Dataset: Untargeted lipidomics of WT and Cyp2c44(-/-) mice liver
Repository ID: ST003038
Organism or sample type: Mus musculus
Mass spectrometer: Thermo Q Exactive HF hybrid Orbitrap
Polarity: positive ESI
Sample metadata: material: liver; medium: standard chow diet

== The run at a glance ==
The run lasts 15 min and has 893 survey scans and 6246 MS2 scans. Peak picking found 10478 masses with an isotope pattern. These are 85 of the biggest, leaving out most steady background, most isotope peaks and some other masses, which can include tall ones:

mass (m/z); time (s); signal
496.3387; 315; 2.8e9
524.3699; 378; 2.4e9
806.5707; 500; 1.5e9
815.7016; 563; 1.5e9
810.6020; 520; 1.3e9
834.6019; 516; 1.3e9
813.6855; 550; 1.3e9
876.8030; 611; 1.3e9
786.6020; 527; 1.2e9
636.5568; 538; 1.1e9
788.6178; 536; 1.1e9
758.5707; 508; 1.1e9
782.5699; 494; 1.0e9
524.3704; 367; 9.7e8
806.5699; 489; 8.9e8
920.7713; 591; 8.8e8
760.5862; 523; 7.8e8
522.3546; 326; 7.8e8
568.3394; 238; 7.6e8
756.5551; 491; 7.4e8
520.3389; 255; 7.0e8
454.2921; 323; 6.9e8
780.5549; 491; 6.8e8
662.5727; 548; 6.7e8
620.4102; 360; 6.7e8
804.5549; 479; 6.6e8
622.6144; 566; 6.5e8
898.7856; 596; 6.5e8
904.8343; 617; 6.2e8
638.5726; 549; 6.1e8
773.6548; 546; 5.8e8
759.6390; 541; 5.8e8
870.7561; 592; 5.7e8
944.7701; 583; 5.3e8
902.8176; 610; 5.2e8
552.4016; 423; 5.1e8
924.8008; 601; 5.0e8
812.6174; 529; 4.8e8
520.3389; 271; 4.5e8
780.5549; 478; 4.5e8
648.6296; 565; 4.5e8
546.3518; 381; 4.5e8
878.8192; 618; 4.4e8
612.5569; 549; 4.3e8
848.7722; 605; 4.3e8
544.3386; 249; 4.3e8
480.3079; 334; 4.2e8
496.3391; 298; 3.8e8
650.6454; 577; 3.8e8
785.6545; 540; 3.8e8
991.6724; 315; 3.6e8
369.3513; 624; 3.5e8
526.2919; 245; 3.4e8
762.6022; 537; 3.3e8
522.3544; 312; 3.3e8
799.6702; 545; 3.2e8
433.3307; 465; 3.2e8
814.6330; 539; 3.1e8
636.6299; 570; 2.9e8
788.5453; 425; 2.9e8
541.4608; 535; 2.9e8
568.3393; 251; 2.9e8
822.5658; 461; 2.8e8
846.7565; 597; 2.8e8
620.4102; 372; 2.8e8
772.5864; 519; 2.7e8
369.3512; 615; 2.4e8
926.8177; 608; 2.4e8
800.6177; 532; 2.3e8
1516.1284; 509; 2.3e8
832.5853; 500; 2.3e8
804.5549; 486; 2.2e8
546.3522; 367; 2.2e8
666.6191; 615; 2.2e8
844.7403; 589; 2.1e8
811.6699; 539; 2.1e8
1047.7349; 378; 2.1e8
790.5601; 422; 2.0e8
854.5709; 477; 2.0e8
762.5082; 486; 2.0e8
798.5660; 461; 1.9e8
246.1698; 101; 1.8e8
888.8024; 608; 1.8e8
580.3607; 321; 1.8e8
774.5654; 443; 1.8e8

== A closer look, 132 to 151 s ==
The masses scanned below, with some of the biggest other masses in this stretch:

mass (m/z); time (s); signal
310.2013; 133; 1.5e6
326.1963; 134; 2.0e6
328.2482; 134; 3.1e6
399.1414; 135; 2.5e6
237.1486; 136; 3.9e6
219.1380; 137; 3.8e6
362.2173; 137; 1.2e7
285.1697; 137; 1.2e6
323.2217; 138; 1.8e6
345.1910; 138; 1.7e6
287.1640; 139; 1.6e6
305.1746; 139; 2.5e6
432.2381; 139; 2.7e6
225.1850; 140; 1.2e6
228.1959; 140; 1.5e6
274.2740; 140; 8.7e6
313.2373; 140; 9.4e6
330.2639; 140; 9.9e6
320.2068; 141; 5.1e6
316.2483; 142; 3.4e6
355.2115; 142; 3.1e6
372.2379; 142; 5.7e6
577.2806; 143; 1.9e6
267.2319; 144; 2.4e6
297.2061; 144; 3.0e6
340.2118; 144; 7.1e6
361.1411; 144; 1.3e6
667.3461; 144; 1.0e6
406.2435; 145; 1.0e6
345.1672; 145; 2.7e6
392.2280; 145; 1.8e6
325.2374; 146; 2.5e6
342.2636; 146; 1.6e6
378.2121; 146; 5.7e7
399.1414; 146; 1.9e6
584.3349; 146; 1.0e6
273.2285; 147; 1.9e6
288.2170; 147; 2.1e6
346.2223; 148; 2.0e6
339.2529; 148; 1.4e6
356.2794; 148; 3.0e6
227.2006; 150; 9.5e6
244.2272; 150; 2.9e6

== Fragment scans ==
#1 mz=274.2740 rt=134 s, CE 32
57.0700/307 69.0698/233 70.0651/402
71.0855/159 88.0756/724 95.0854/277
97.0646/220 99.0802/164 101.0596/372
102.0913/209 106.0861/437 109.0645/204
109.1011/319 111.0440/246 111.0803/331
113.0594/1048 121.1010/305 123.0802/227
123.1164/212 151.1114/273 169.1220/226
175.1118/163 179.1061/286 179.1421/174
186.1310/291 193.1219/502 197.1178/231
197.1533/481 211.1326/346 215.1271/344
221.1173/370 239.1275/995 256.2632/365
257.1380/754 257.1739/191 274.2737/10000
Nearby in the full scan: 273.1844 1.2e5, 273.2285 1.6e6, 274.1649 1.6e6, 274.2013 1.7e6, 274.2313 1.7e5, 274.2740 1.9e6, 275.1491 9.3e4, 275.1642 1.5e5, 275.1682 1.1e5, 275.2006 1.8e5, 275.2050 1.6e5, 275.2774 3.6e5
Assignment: Tentative composition C16H36NO2+. The spectrum may be mixed.

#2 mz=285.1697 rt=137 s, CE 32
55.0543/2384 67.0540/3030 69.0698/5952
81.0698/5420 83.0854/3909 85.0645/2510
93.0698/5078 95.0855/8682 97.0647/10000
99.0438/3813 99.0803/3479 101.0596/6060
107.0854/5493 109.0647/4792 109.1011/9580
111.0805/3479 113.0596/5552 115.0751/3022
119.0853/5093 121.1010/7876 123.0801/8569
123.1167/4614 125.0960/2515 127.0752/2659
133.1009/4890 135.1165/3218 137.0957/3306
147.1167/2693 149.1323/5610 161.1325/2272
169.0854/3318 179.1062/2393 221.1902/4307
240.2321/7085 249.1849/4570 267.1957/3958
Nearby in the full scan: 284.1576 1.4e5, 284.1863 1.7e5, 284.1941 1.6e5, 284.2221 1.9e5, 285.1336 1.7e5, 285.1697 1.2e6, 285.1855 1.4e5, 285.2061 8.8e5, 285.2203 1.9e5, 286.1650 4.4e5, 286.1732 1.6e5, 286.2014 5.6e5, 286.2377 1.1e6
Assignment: Ion C15H25O5+, likely [M+H]+ of C15H24O5; structure open. The spectrum may be mixed.
Peaks: 179.1062 = C11H15O2+ loss of C4H10O3; 169.0854 = C9H13O3+ loss of C6H12O2; 161.1325 = C12H17+ loss of C3H8O5; 149.1323 = C11H17+ loss of C4H8O5; 147.1167 = C11H15+ loss of C4H10O5; 137.0957 = C9H13O+ loss of C6H12O4; 135.1165 = C10H15+ loss of C5H10O5; 133.1009 = C10H13+ loss of C5H12O5; 127.0752 = C7H11O2+ loss of C8H14O3; 125.0960 = C8H13O+ loss of C7H12O4; 119.0853 = C9H11+ loss of C6H14O5; 115.0751 = C6H11O2+ loss of C9H14O3; 113.0596 = C6H9O2+ loss of C9H16O3; 111.0805 = C7H11O+ loss of C8H14O4; 109.1011 = C8H13+ loss of C7H12O5; 109.0647 = C7H9O+ loss of C8H16O4; 107.0854 = C8H11+ loss of C7H14O5; 101.0596 = C5H9O2+ loss of C10H16O3; 99.0803 = C6H11O+ loss of C9H14O4; 99.0438 = C5H7O2+ loss of C10H18O3; 97.0647 = C6H9O+ loss of C9H16O4; 95.0855 = C7H11+ loss of C8H14O5; 93.0698 = C7H9+ loss of C8H16O5; 85.0645 = C5H9O+; 83.0854 = C6H11+; 81.0698 = C6H9+; 69.0698 = C5H9+; 67.0540 = C5H7+; 55.0543 = C4H7+
Candidates for C15H24O5 [M+H]+, with the chance of each: 21% Dihydroartemisinin, CC1CCC2C(C)C(O)OC3OC4(C)CCC1C32OO4; 13% CC1CCC2C(C)CCC3C(C)C(=O)OC(O1)C23OO; 8% CC1CCC2C(C)C(O)OC3OCC4(C)CC1C32OO4; 5% CC1C(O)OC2OC3(C)CCC4(C)CCCC1C24OO3; 4% CC1CCC2C(C)(O)COC3OC4(C)CCC1C32OO4; 49% not listed

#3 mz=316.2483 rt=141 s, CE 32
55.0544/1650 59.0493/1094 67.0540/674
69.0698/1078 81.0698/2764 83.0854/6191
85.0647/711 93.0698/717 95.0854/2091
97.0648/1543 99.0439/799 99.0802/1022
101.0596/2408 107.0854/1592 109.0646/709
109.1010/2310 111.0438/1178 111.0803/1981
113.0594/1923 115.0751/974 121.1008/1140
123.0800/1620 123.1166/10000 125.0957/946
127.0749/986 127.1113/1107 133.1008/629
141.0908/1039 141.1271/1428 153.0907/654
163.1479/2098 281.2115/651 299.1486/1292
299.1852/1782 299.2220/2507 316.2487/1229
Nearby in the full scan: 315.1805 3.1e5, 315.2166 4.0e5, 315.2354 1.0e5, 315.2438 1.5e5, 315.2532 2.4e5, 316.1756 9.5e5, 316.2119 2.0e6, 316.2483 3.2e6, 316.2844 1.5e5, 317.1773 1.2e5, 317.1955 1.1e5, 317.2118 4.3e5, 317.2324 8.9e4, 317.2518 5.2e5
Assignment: Ion C17H34NO4+, likely [M+NH4]+ of C17H30O4; structure open.
Peaks: 316.2487 = C17H34NO4+ (precursor); 299.2220 = C17H31O4+ loss of NH3; 281.2115 = C17H29O3+ loss of H2O + NH3; 163.1479 = C12H19+; 153.0907 = C9H13O2+; 141.1271 = C9H17O+ loss of C8H17NO3; 141.0908 = C8H13O2+ loss of C9H21NO2; 133.1008 = C10H13+; 127.1113 = C8H15O+ loss of C9H19NO3; 127.0749 = C7H11O2+ loss of C10H23NO2; 125.0957 = C8H13O+ loss of C9H21NO3; 115.0751 = C6H11O2+; 113.0594 = C6H9O2+; 111.0803 = C7H11O+; 111.0438 = C6H7O2+; 109.1010 = C8H13+; 109.0646 = C7H9O+; 107.0854 = C8H11+; 101.0596 = C5H9O2+; 99.0802 = C6H11O+; 99.0439 = C5H7O2+; 97.0648 = C6H9O+; 95.0854 = C7H11+; 93.0698 = C7H9+; 85.0647 = C5H9O+; 83.0854 = C6H11+; 81.0698 = C6H9+; 69.0698 = C5H9+; 67.0540 = C5H7+; 59.0493 = C3H7O+; 55.0544 = C4H7+

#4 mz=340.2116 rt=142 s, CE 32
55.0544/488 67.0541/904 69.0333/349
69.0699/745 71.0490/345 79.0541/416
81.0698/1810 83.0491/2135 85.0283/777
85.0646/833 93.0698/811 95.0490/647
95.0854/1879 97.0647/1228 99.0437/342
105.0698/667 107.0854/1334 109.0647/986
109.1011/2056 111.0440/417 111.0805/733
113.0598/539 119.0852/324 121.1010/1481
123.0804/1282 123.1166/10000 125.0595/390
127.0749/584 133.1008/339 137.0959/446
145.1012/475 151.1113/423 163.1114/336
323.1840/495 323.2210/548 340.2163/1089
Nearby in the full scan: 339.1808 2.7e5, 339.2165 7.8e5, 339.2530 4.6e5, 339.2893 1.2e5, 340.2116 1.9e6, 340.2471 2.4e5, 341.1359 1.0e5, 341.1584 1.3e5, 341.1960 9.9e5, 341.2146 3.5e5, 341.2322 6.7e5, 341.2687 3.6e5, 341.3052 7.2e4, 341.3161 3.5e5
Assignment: Ion formula C18H30NO5+; adduct and structure open.
Peaks: 323.1840 = C18H27O5+ loss of NH3; 151.1113 = C10H15O+ loss of C8H15NO4; 145.1012 = C11H13+ loss of C7H17NO5; 137.0959 = C9H13O+; 127.0749 = C7H11O2+; 113.0598 = C6H9O2+; 111.0805 = C7H11O+; 111.0440 = C6H7O2+; 109.1011 = C8H13+; 109.0647 = C7H9O+; 107.0854 = C8H11+; 105.0698 = C8H9+; 97.0647 = C6H9O+; 95.0854 = C7H11+; 95.0490 = C6H7O+; 93.0698 = C7H9+; 85.0646 = C5H9O+; 85.0283 = C4H5O2+; 83.0491 = C5H7O+; 81.0698 = C6H9+; 79.0541 = C6H7+; 69.0699 = C5H9+; 67.0541 = C5H7+; 55.0544 = C4H7+

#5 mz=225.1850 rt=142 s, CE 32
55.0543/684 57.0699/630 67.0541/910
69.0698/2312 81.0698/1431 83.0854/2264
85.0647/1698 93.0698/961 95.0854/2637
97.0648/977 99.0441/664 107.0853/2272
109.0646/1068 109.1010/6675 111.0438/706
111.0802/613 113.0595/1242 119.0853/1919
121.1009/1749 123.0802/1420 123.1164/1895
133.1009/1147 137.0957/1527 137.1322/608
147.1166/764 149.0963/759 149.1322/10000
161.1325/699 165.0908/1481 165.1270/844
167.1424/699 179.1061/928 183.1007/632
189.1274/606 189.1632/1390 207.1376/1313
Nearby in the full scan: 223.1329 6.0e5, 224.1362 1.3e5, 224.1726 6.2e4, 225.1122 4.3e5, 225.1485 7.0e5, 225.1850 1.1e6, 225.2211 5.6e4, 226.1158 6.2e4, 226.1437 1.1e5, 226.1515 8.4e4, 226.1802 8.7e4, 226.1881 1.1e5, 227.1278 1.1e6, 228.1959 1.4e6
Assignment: Ion formula C14H25O2+; adduct and structure open.
Peaks: 189.1632 = C14H21+ loss of 2 H2O; 167.1424 = C11H19O+ loss of C3H6O; 165.1270 = C11H17O+ loss of C3H8O; 161.1325 = C12H17+; 149.1322 = C11H17+ loss of C3H8O2; 147.1166 = C11H15+; 137.1322 = C10H17+ loss of C4H8O2; 137.0957 = C9H13O+ loss of C5H12O; 119.0853 = C9H11+; 113.0595 = C6H9O2+ loss of C8H16; 111.0802 = C7H11O+ loss of C7H14O; 111.0438 = C6H7O2+ loss of C8H18; 109.1010 = C8H13+ loss of C6H12O2; 109.0646 = C7H9O+ loss of C7H16O; 107.0853 = C8H11+ loss of C6H14O2; 99.0441 = C5H7O2+ loss of C9H18; 97.0648 = C6H9O+ loss of C8H16O; 95.0854 = C7H11+ loss of C7H14O2; 93.0698 = C7H9+ loss of C7H16O2; 85.0647 = C5H9O+ loss of C9H16O; 83.0854 = C6H11+ loss of C8H14O2; 81.0698 = C6H9+ loss of C8H16O2; 69.0698 = C5H9+ loss of C9H16O2; 67.0541 = C5H7+ loss of C9H18O2; 57.0699 = C4H9+ loss of C10H16O2; 55.0543 = C4H7+ loss of C10H18O2

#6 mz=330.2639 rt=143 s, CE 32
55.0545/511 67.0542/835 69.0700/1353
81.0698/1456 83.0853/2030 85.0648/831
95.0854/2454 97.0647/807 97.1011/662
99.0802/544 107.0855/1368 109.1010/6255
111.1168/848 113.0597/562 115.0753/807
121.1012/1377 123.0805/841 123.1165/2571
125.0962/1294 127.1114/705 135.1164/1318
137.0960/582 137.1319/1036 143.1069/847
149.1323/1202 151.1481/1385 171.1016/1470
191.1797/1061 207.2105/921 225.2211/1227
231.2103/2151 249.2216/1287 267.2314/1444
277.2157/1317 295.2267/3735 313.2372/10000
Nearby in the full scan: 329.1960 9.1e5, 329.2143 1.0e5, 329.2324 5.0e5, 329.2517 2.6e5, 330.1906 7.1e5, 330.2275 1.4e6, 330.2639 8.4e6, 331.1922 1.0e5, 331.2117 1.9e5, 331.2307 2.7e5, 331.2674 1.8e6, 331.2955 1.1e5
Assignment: Ion C18H36NO4+, likely [M+NH4]+ of C18H32O4; structure open.
Peaks: 313.2372 = C18H33O4+ loss of NH3; 295.2267 = C18H31O3+ loss of H2O + NH3; 277.2157 = C18H29O2+ loss of 2 H2O + NH3; 267.2314 = C17H31O2+ loss of CH5NO2; 249.2216 = C17H29O+; 231.2103 = C17H27+; 225.2211 = C15H29O+ loss of C3H7NO3; 207.2105 = C15H27+ loss of C3H9NO4; 171.1016 = C9H15O3+ loss of C9H21NO; 151.1481 = C11H19+ loss of C7H17NO4; 149.1323 = C11H17+; 143.1069 = C8H15O2+ loss of C10H21NO2; 137.1319 = C10H17+ loss of C8H19NO4; 137.0960 = C9H13O+; 135.1164 = C10H15+; 127.1114 = C8H15O+; 125.0962 = C8H13O+; 115.0753 = C6H11O2+; 113.0597 = C6H9O2+; 111.1168 = C8H15+; 109.1010 = C8H13+; 107.0855 = C8H11+; 99.0802 = C6H11O+; 97.1011 = C7H13+; 97.0647 = C6H9O+; 95.0854 = C7H11+; 85.0648 = C5H9O+; 83.0853 = C6H11+; 81.0698 = C6H9+; 69.0700 = C5H9+; 67.0542 = C5H7+; 55.0545 = C4H7+

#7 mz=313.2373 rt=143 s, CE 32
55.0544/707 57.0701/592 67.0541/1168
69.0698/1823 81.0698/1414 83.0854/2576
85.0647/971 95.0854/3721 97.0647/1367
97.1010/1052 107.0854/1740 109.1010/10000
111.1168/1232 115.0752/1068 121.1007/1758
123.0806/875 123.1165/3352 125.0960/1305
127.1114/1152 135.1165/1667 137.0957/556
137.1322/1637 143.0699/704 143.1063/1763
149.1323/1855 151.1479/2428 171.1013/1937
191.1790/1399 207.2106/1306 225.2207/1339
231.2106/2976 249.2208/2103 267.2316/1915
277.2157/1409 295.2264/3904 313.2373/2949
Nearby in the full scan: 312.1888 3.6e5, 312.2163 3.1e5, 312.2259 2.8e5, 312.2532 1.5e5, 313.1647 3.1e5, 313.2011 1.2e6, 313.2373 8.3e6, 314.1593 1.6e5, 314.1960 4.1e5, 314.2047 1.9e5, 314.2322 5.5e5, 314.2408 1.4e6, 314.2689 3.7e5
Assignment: Appears at about the same time as scan 6, and together they fit one molecule, C18H32O4, as [M+NH4]+ there and [M+H]+ here. The ion is then C18H33O4+.
Peaks: 313.2373 = C18H33O4+ (precursor); 295.2264 = C18H31O3+ loss of H2O; 277.2157 = C18H29O2+ loss of 2 H2O; 249.2208 = C17H29O+ loss of CH2O2 + H2O; 231.2106 = C17H27+; 207.2106 = C15H27+ loss of C3H6O4; 191.1790 = C14H23+ loss of C4H10O4; 151.1479 = C11H19+ loss of C7H14O4; 149.1323 = C11H17+ loss of C7H16O4; 137.1322 = C10H17+ loss of C8H16O4; 137.0957 = C9H13O+ loss of C9H20O3; 135.1165 = C10H15+ loss of C8H18O4; 125.0960 = C8H13O+ loss of C10H20O3; 111.1168 = C8H15+; 109.1010 = C8H13+; 107.0854 = C8H11+; 97.1010 = C7H13+; 97.0647 = C6H9O+; 95.0854 = C7H11+; 83.0854 = C6H11+; 81.0698 = C6H9+; 69.0698 = C5H9+; 67.0541 = C5H7+; 57.0701 = C4H9+; 55.0544 = C4H7+

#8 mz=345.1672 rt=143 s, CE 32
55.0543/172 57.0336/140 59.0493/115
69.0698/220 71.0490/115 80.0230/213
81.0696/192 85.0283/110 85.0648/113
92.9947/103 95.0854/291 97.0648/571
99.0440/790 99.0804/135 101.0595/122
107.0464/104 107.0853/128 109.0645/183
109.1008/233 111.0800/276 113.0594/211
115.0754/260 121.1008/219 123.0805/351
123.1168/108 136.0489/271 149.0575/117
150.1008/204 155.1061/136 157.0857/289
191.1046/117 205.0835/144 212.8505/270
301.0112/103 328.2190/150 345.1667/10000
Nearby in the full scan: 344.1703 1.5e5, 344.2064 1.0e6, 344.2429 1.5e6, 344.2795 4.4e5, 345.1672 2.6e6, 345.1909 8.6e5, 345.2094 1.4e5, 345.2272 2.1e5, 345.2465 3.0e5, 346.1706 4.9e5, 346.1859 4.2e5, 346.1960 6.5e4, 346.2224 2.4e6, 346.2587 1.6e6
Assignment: Elutes with scan 4, and together they fit one molecule, C18H26O5, as [M+NH4]+ there and [M+Na]+ here. The ion is then C18H26NaO5+.
Peaks: 345.1667 = C18H26NaO5+ (precursor); 205.0835 = C10H14NaO3+ loss of C8H12O2; 191.1046 = C10H16NaO2+ loss of C8H10O3; 157.0857 = C8H13O3+ loss of C10H13NaO2; 155.1061 = C9H15O2+ loss of C9H11NaO3; 149.0575 = C7H10NaO2+ loss of C11H16O3; 115.0754 = C6H11O2+; 113.0594 = C6H9O2+; 111.0800 = C7H11O+; 109.1008 = C8H13+; 109.0645 = C7H9O+; 107.0853 = C8H11+; 107.0464 = C5H8NaO+; 101.0595 = C5H9O2+; 99.0804 = C6H11O+; 99.0440 = C5H7O2+; 97.0648 = C6H9O+; 95.0854 = C7H11+; 92.9947 = C3H2NaO2+; 85.0648 = C5H9O+; 85.0283 = C4H5O2+; 81.0696 = C6H9+; 71.0490 = C4H7O+; 69.0698 = C5H9+; 59.0493 = C3H7O+; 57.0336 = C3H5O+; 55.0543 = C4H7+
Candidates for C18H26O5 [M+Na]+, with the chance of each: 39% rezishanone D, CC=CCCC(=O)C1=C(O)C2(C)C(=O)C(C)(O)C1CC2OCC; 61% not listed

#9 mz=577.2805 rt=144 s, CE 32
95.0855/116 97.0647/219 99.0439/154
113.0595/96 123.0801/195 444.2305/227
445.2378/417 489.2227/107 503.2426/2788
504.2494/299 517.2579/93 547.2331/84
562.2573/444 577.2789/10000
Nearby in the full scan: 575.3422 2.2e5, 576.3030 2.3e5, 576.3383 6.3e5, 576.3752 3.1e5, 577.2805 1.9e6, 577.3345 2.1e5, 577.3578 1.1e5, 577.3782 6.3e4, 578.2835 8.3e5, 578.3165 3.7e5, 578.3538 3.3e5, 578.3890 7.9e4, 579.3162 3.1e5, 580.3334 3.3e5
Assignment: Ion C35H37N4O4+, likely [M+H]+ of C35H36N4O4; structure open.
Peaks: 577.2789 = C35H37N4O4+ (precursor); 562.2573 = C34H34N4O4+•; 504.2494 = C34H34NO3+ loss of CH3N3O; 503.2426 = C32H31N4O2+ loss of C3H6O2; 445.2378 = C30H29N4+ loss of C5H8O4; 99.0439 = C5H7O2+; 97.0647 = C6H9O+; 95.0855 = C7H11+
Candidates for C35H36N4O4 [M+H]+, with the chance of each: 4% C=CC1=C(C)C2=NC1=CC1=NC(=CC3=NC(=CC4=NC(=C2)C(C)=C4CCC(=O)O)C(CCC(=O)OC)=C3C)C(CC)=C1C (in silico); 3% C=CC1=C(C)c2cc3[nH]c(cc4nc(cc5[nH]c(cc1[n+]2[CH2-])c(C)c5C=C)C(C)=C4CCC(=O)O)c(CCC(=O)O)c3C; 3% C=Cc1c(C)c2cc3[nH]c(cc4nc(cc5nc(cc1[nH]2)C(C)=C5CCC(=O)O)C(CCC(=O)OC)=C4C)c(C)c3C=C; 90% not listed

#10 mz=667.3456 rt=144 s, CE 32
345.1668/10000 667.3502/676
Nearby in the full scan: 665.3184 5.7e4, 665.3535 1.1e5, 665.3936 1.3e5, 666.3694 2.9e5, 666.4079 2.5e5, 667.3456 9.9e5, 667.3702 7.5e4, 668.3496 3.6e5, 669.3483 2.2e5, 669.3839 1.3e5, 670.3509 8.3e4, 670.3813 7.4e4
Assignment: Comes out with scan 4, and together they fit one molecule, C18H26O5, as [M+NH4]+ there and [2M+Na]+ here. Going by this scan only: Ranked ion formulas (unconfirmed): C36H52NaO10+, score 0.09.

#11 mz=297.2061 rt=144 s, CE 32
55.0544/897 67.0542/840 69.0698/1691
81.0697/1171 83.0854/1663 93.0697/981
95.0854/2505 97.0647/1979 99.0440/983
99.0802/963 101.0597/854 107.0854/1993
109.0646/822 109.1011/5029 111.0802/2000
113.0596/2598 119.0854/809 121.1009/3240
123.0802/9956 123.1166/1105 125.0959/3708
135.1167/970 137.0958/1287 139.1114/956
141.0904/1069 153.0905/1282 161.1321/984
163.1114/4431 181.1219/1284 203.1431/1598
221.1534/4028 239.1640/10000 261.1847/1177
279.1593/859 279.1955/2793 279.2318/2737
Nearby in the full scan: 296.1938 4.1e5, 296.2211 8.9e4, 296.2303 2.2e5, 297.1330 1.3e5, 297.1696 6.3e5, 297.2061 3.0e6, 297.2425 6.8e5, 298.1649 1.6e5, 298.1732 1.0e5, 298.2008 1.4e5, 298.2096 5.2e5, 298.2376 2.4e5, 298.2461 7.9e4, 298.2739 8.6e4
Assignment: Tentative composition C17H29O4+.
Peaks: 279.1955 = C17H27O3+ loss of H2O; 261.1847 = C17H25O2+ loss of 2 H2O; 239.1640 = C14H23O3+ loss of C3H6O; 221.1534 = C14H21O2+ loss of C3H8O2; 203.1431 = C14H19O+; 181.1219 = C11H17O2+ loss of C6H12O2; 163.1114 = C11H15O+ loss of C6H14O3; 161.1321 = C12H17+ loss of C5H12O4; 153.0905 = C9H13O2+ loss of C8H16O2; 141.0904 = C8H13O2+ loss of C9H16O2; 139.1114 = C9H15O+ loss of C8H14O3; 137.0958 = C9H13O+ loss of C8H16O3; 135.1167 = C10H15+ loss of C7H14O4; 125.0959 = C8H13O+ loss of C9H16O3; 119.0854 = C9H11+ loss of C8H18O4; 113.0596 = C6H9O2+ loss of C11H20O2; 111.0802 = C7H11O+ loss of C10H18O3; 109.1011 = C8H13+ loss of C9H16O4; 109.0646 = C7H9O+ loss of C10H20O3; 107.0854 = C8H11+ loss of C9H18O4; 101.0597 = C5H9O2+ loss of C12H20O2; 99.0802 = C6H11O+ loss of C11H18O3; 99.0440 = C5H7O2+ loss of C12H22O2; 97.0647 = C6H9O+; 95.0854 = C7H11+; 93.0697 = C7H9+; 83.0854 = C6H11+; 81.0697 = C6H9+; 69.0698 = C5H9+; 67.0542 = C5H7+; 55.0544 = C4H7+

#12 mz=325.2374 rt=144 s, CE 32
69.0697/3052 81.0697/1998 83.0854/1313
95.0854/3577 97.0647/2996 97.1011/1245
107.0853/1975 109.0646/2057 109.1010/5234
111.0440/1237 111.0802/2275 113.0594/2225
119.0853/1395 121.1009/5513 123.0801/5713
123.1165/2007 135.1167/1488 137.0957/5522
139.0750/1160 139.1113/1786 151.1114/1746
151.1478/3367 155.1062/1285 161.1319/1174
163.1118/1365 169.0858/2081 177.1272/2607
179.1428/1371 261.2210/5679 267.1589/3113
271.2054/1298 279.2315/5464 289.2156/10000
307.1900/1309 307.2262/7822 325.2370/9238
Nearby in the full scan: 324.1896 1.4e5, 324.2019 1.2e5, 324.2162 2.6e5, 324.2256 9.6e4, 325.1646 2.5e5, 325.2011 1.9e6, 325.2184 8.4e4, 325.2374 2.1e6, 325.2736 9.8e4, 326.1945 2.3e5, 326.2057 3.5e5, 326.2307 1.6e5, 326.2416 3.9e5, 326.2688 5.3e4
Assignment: Ion formula C19H33O4+; adduct and structure open.
Peaks: 325.2370 = C19H33O4+ (precursor); 307.2262 = C19H31O3+ loss of H2O; 289.2156 = C19H29O2+ loss of 2 H2O; 279.2315 = C18H31O2+ loss of CH2O2; 271.2054 = C19H27O+ loss of 3 H2O; 267.1589 = C15H23O4+ loss of C4H10; 261.2210 = C18H29O+ loss of CH2O2 + H2O; 179.1428 = C12H19O+ loss of C7H14O3; 177.1272 = C12H17O+ loss of C7H16O3; 169.0858 = C9H13O3+ loss of C10H20O; 163.1118 = C11H15O+ loss of C8H18O3; 161.1319 = C12H17+ loss of C7H16O4; 155.1062 = C9H15O2+ loss of C10H18O2; 151.1478 = C11H19+ loss of C8H14O4; 151.1114 = C10H15O+ loss of C9H18O3; 139.1113 = C9H15O+ loss of C10H18O3; 139.0750 = C8H11O2+ loss of C11H22O2; 137.0957 = C9H13O+ loss of C10H20O3; 135.1167 = C10H15+ loss of C9H18O4; 119.0853 = C9H11+; 113.0594 = C6H9O2+; 111.0802 = C7H11O+; 111.0440 = C6H7O2+; 109.1010 = C8H13+; 109.0646 = C7H9O+; 107.0853 = C8H11+; 97.1011 = C7H13+; 97.0647 = C6H9O+; 95.0854 = C7H11+; 83.0854 = C6H11+; 81.0697 = C6H9+; 69.0697 = C5H9+

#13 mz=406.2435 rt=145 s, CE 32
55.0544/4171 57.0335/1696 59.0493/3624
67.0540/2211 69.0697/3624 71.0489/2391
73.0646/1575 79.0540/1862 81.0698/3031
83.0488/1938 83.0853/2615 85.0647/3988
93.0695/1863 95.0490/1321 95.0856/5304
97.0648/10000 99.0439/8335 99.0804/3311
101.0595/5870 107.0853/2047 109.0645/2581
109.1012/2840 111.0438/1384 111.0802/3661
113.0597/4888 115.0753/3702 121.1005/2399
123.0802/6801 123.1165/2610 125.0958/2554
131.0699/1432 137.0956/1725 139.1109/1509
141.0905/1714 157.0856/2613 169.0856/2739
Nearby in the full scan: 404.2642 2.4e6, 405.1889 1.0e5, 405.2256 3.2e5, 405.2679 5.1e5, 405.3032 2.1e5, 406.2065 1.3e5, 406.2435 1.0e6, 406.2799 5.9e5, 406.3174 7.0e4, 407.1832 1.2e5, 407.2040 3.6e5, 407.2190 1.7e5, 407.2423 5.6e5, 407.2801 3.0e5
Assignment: Ranked ion formulas (unconfirmed): C19H36NO8+, score 0.84. The first would be C19H32O8 as [M+NH4]+. Under C19H36NO8+: fragment formulas: 169.0856 C9H13O3+, 157.0856 C8H13O3+, 141.0905 C8H13O2+, 139.1109 C9H15O+, 137.0956 C9H13O+, 131.0699 C6H11O3+, 125.0958 C8H13O+, 115.0753 C6H11O2+, 113.0597 C6H9O2+, 111.0802 C7H11O+, 111.0438 C6H7O2+, 109.1012 C8H13+, 109.0645 C7H9O+, 107.0853 C8H11+, 101.0595 C5H9O2+, 99.0804 C6H11O+, 99.0439 C5H7O2+, 97.0648 C6H9O+, 95.0856 C7H11+, 95.0490 C6H7O+, 93.0695 C7H9+, 85.0647 C5H9O+, 83.0853 C6H11+, 83.0488 C5H7O+, 81.0698 C6H9+, 79.0540 C6H7+, 73.0646 C4H9O+, 71.0489 C4H7O+, 69.0697 C5H9+, 67.0540 C5H7+, 59.0493 C3H7O+, 57.0335 C3H5O+, 55.0544 C4H7+. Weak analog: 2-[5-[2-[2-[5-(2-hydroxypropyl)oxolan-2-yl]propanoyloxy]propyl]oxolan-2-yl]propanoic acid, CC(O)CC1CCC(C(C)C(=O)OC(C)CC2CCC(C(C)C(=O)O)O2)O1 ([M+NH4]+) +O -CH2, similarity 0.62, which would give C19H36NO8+.

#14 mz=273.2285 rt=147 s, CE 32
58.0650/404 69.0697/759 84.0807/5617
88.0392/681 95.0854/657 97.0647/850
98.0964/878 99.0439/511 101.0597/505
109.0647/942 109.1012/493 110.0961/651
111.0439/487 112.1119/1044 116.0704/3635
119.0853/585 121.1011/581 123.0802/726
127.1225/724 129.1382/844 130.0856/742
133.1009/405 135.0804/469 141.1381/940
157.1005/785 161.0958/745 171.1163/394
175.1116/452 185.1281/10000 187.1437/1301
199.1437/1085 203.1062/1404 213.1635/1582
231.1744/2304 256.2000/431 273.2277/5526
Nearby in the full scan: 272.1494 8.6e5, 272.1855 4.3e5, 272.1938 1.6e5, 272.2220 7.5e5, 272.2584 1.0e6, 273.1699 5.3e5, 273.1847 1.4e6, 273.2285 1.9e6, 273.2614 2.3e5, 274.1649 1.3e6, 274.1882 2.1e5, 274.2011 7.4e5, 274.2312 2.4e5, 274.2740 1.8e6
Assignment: Ion C13H29N4O2+, likely [M+H]+ of C13H28N4O2; structure open. The spectrum may be mixed.
Peaks: 273.2277 = C13H29N4O2+ (precursor); 256.2000 = C13H26N3O2+ loss of NH3; 199.1437 = C10H19N2O2+ loss of C3H10N2; 187.1437 = C9H19N2O2+ loss of C4H10N2; 185.1281 = C9H17N2O2+ loss of C4H12N2; 141.1381 = C8H17N2+ loss of C5H12N2O2; 135.0804 = C9H11O+; 133.1009 = C10H13+; 130.0856 = C6H12NO2+ loss of C7H17N3; 129.1382 = C7H17N2+ loss of C6H12N2O2; 127.1225 = C7H15N2+ loss of C6H14N2O2; 119.0853 = C9H11+; 116.0704 = C5H10NO2+ loss of C8H19N3; 112.1119 = C7H14N+ loss of C6H15N3O2; 111.0439 = C6H7O2+; 110.0961 = C7H12N+ loss of C6H17N3O2; 109.1012 = C8H13+ loss of C5H16N4O2; 109.0647 = C7H9O+; 101.0597 = C5H9O2+ loss of C8H20N4; 99.0439 = C5H7O2+ loss of C8H22N4; 98.0964 = C6H12N+ loss of C7H17N3O2; 97.0647 = C6H9O+ loss of C7H20N4O; 95.0854 = C7H11+ loss of C6H18N4O2; 88.0392 = C3H6NO2+ loss of C10H23N3; 84.0807 = C5H10N+ loss of C8H19N3O2; 69.0697 = C5H9+; 58.0650 = C3H8N+

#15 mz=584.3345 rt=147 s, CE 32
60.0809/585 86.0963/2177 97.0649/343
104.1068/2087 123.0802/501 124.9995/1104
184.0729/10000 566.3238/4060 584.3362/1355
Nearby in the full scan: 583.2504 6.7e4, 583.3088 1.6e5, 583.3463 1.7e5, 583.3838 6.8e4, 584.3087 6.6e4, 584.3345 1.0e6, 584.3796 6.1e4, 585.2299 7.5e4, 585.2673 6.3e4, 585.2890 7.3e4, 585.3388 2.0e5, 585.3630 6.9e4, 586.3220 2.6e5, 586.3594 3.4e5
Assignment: A weak lead: LPC 22:6;O, C30H50NO8P, [M+H]+.
Peaks: 584.3362 = C30H51NO8P+ (precursor); 566.3238 = C30H49NO7P+ loss of H2O; 184.0729 = C5H15NO4P+; 124.9995 = C2H6O4P+; 104.1068 = C5H14NO+; 86.0963 = C5H12N+; 60.0809 = C3H10N+

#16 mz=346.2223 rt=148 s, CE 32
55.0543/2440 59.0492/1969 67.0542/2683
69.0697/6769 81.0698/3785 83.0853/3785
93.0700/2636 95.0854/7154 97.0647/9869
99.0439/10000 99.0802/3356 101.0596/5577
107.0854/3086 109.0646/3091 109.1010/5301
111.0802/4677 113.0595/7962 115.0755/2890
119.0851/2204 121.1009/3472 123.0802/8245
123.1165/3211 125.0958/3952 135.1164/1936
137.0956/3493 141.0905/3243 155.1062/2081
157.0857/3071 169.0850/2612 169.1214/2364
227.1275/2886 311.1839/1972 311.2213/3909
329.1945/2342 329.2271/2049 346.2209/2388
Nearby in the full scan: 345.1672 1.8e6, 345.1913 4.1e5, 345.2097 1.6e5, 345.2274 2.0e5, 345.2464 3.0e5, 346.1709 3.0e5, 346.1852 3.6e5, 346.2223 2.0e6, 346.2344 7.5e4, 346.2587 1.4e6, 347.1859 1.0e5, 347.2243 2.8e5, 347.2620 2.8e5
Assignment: Ion C17H32NO6+, likely [M+NH4]+ of C17H28O6; structure open. The spectrum may be mixed.
Peaks: 346.2209 = C17H32NO6+ (precursor); 329.1945 = C17H29O6+ loss of NH3; 311.1839 = C17H27O5+ loss of H2O + NH3; 227.1275 = C12H19O4+ loss of C5H13NO2; 169.1214 = C10H17O2+ loss of C7H15NO4; 169.0850 = C9H13O3+ loss of C8H19NO3; 157.0857 = C8H13O3+ loss of C9H19NO3; 155.1062 = C9H15O2+ loss of C8H17NO4; 141.0905 = C8H13O2+; 137.0956 = C9H13O+; 135.1164 = C10H15+; 125.0958 = C8H13O+; 119.0851 = C9H11+; 115.0755 = C6H11O2+; 113.0595 = C6H9O2+; 111.0802 = C7H11O+; 109.1010 = C8H13+; 109.0646 = C7H9O+; 107.0854 = C8H11+; 101.0596 = C5H9O2+; 99.0802 = C6H11O+; 99.0439 = C5H7O2+; 97.0647 = C6H9O+; 95.0854 = C7H11+; 93.0700 = C7H9+; 83.0853 = C6H11+; 81.0698 = C6H9+; 69.0697 = C5H9+; 67.0542 = C5H7+; 59.0492 = C3H7O+; 55.0543 = C4H7+

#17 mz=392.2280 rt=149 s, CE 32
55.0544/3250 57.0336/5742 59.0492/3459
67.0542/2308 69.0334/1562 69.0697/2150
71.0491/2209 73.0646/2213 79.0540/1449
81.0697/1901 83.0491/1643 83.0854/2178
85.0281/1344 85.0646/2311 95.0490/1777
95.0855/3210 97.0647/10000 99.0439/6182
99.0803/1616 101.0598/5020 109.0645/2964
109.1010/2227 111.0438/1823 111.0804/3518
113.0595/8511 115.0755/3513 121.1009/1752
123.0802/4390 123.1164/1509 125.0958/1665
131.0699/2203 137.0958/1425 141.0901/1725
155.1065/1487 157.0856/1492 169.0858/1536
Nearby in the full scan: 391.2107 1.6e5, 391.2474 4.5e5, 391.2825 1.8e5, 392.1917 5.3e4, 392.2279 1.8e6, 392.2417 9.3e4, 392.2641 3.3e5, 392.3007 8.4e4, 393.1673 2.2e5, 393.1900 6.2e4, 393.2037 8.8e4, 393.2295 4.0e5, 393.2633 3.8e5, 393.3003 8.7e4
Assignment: Ranked ion formulas (unconfirmed): C18H34NO8+, score 0.73; C22H34NO3S+, score 0.15. Under C18H34NO8+: fragment formulas: 169.0858 C9H13O3+, 157.0856 C8H13O3+, 155.1065 C9H15O2+, 141.0901 C8H13O2+, 137.0958 C9H13O+, 131.0699 C6H11O3+, 125.0958 C8H13O+, 115.0755 C6H11O2+, 113.0595 C6H9O2+, 111.0804 C7H11O+, 111.0438 C6H7O2+, 109.1010 C8H13+, 109.0645 C7H9O+, 101.0598 C5H9O2+, 99.0803 C6H11O+, 99.0439 C5H7O2+, 97.0647 C6H9O+, 95.0855 C7H11+, 95.0490 C6H7O+, 85.0646 C5H9O+, 85.0281 C4H5O2+, 83.0854 C6H11+, 83.0491 C5H7O+, 81.0697 C6H9+, 79.0540 C6H7+, 73.0646 C4H9O+, 71.0491 C4H7O+, 69.0697 C5H9+, 69.0334 C4H5O+, 67.0542 C5H7+, 59.0492 C3H7O+, 57.0336 C3H5O+, 55.0544 C4H7+.

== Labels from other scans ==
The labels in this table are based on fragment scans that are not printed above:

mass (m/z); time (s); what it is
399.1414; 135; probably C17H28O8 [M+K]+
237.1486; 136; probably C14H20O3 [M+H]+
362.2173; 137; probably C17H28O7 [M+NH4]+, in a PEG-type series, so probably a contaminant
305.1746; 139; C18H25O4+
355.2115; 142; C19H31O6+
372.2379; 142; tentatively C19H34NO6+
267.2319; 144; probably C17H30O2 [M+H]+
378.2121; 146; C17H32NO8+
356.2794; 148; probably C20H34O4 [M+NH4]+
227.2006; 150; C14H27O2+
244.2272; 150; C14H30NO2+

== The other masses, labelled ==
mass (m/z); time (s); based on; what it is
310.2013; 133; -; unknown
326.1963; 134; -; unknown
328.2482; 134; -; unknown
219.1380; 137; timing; probably [M+H-H2O]+ of the molecule that gives 237.1486 (C14H20O3)
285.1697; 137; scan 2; probably C15H24O5 [M+H]+ (the spectrum may be mixed)
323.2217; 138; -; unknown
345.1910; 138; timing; probably [M+H]+ of the molecule that gives 362.2173 (C17H28O7), in a PEG-type series, so probably a contaminant
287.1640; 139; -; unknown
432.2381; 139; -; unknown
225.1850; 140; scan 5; C14H25O2+
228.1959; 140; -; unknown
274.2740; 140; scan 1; tentatively C16H36NO2+ (the spectrum may be mixed)
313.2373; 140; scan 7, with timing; probably [M+H]+ of the molecule that gives 330.2639 (C18H32O4)
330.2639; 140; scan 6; probably C18H32O4 [M+NH4]+
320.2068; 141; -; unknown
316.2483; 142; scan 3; probably C17H30O4 [M+NH4]+
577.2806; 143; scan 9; probably C35H36N4O4 [M+H]+
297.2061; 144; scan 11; tentatively C17H29O4+
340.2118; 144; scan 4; C18H30NO5+, which with 345.1672, 361.1411 and 667.3461 fits [M+NH4]+ of C18H26O5
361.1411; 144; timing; probably [M+K]+ of the molecule that gives 340.2118 (C18H26O5)
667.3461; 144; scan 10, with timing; probably [2M+Na]+ of the molecule that gives 340.2118 (C18H26O5)
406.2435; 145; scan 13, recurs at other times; unknown (perhaps background, or a peak's tail)
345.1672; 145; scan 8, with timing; probably [M+Na]+ of the molecule that gives 340.2118 (C18H26O5)
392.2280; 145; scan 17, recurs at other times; unknown (perhaps background, or a peak's tail)
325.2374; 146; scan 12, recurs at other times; C19H33O4+ (perhaps background, or a peak's tail)
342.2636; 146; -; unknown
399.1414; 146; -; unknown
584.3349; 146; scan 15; tentatively LPC 22:6;O, C30H50NO8P [M+H]+
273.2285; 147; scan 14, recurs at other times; probably C13H28N4O2 [M+H]+ (the spectrum may be mixed) (perhaps background, or a peak's tail)
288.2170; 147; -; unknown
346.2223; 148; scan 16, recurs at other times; probably C17H28O6 [M+NH4]+ (the spectrum may be mixed) (perhaps background, or a peak's tail)
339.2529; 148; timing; probably [M+H]+ of the molecule that gives 356.2794 (C20H34O4)

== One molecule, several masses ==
- At 136 s, 2 masses probably come from one molecule, C14H20O3: 237.1486 [M+H]+ and 219.1380 [M+H-H2O]+.
- At 137 s, 2 masses probably come from one molecule, C17H28O7, in a PEG-type series, so probably a contaminant: 362.2173 [M+NH4]+ and 345.1910 [M+H]+.
- At 140 s, 2 masses probably come from one molecule, C18H32O4: 330.2639 [M+NH4]+ and 313.2373 [M+H]+.
- At 144 s, 4 masses probably come from one molecule, C18H26O5: 340.2118 [M+NH4]+, 345.1672 [M+Na]+, 361.1411 [M+K]+ and 667.3461 [2M+Na]+.
- At 148 s, 2 masses probably come from one molecule, C20H34O4: 356.2794 [M+NH4]+ and 339.2529 [M+H]+.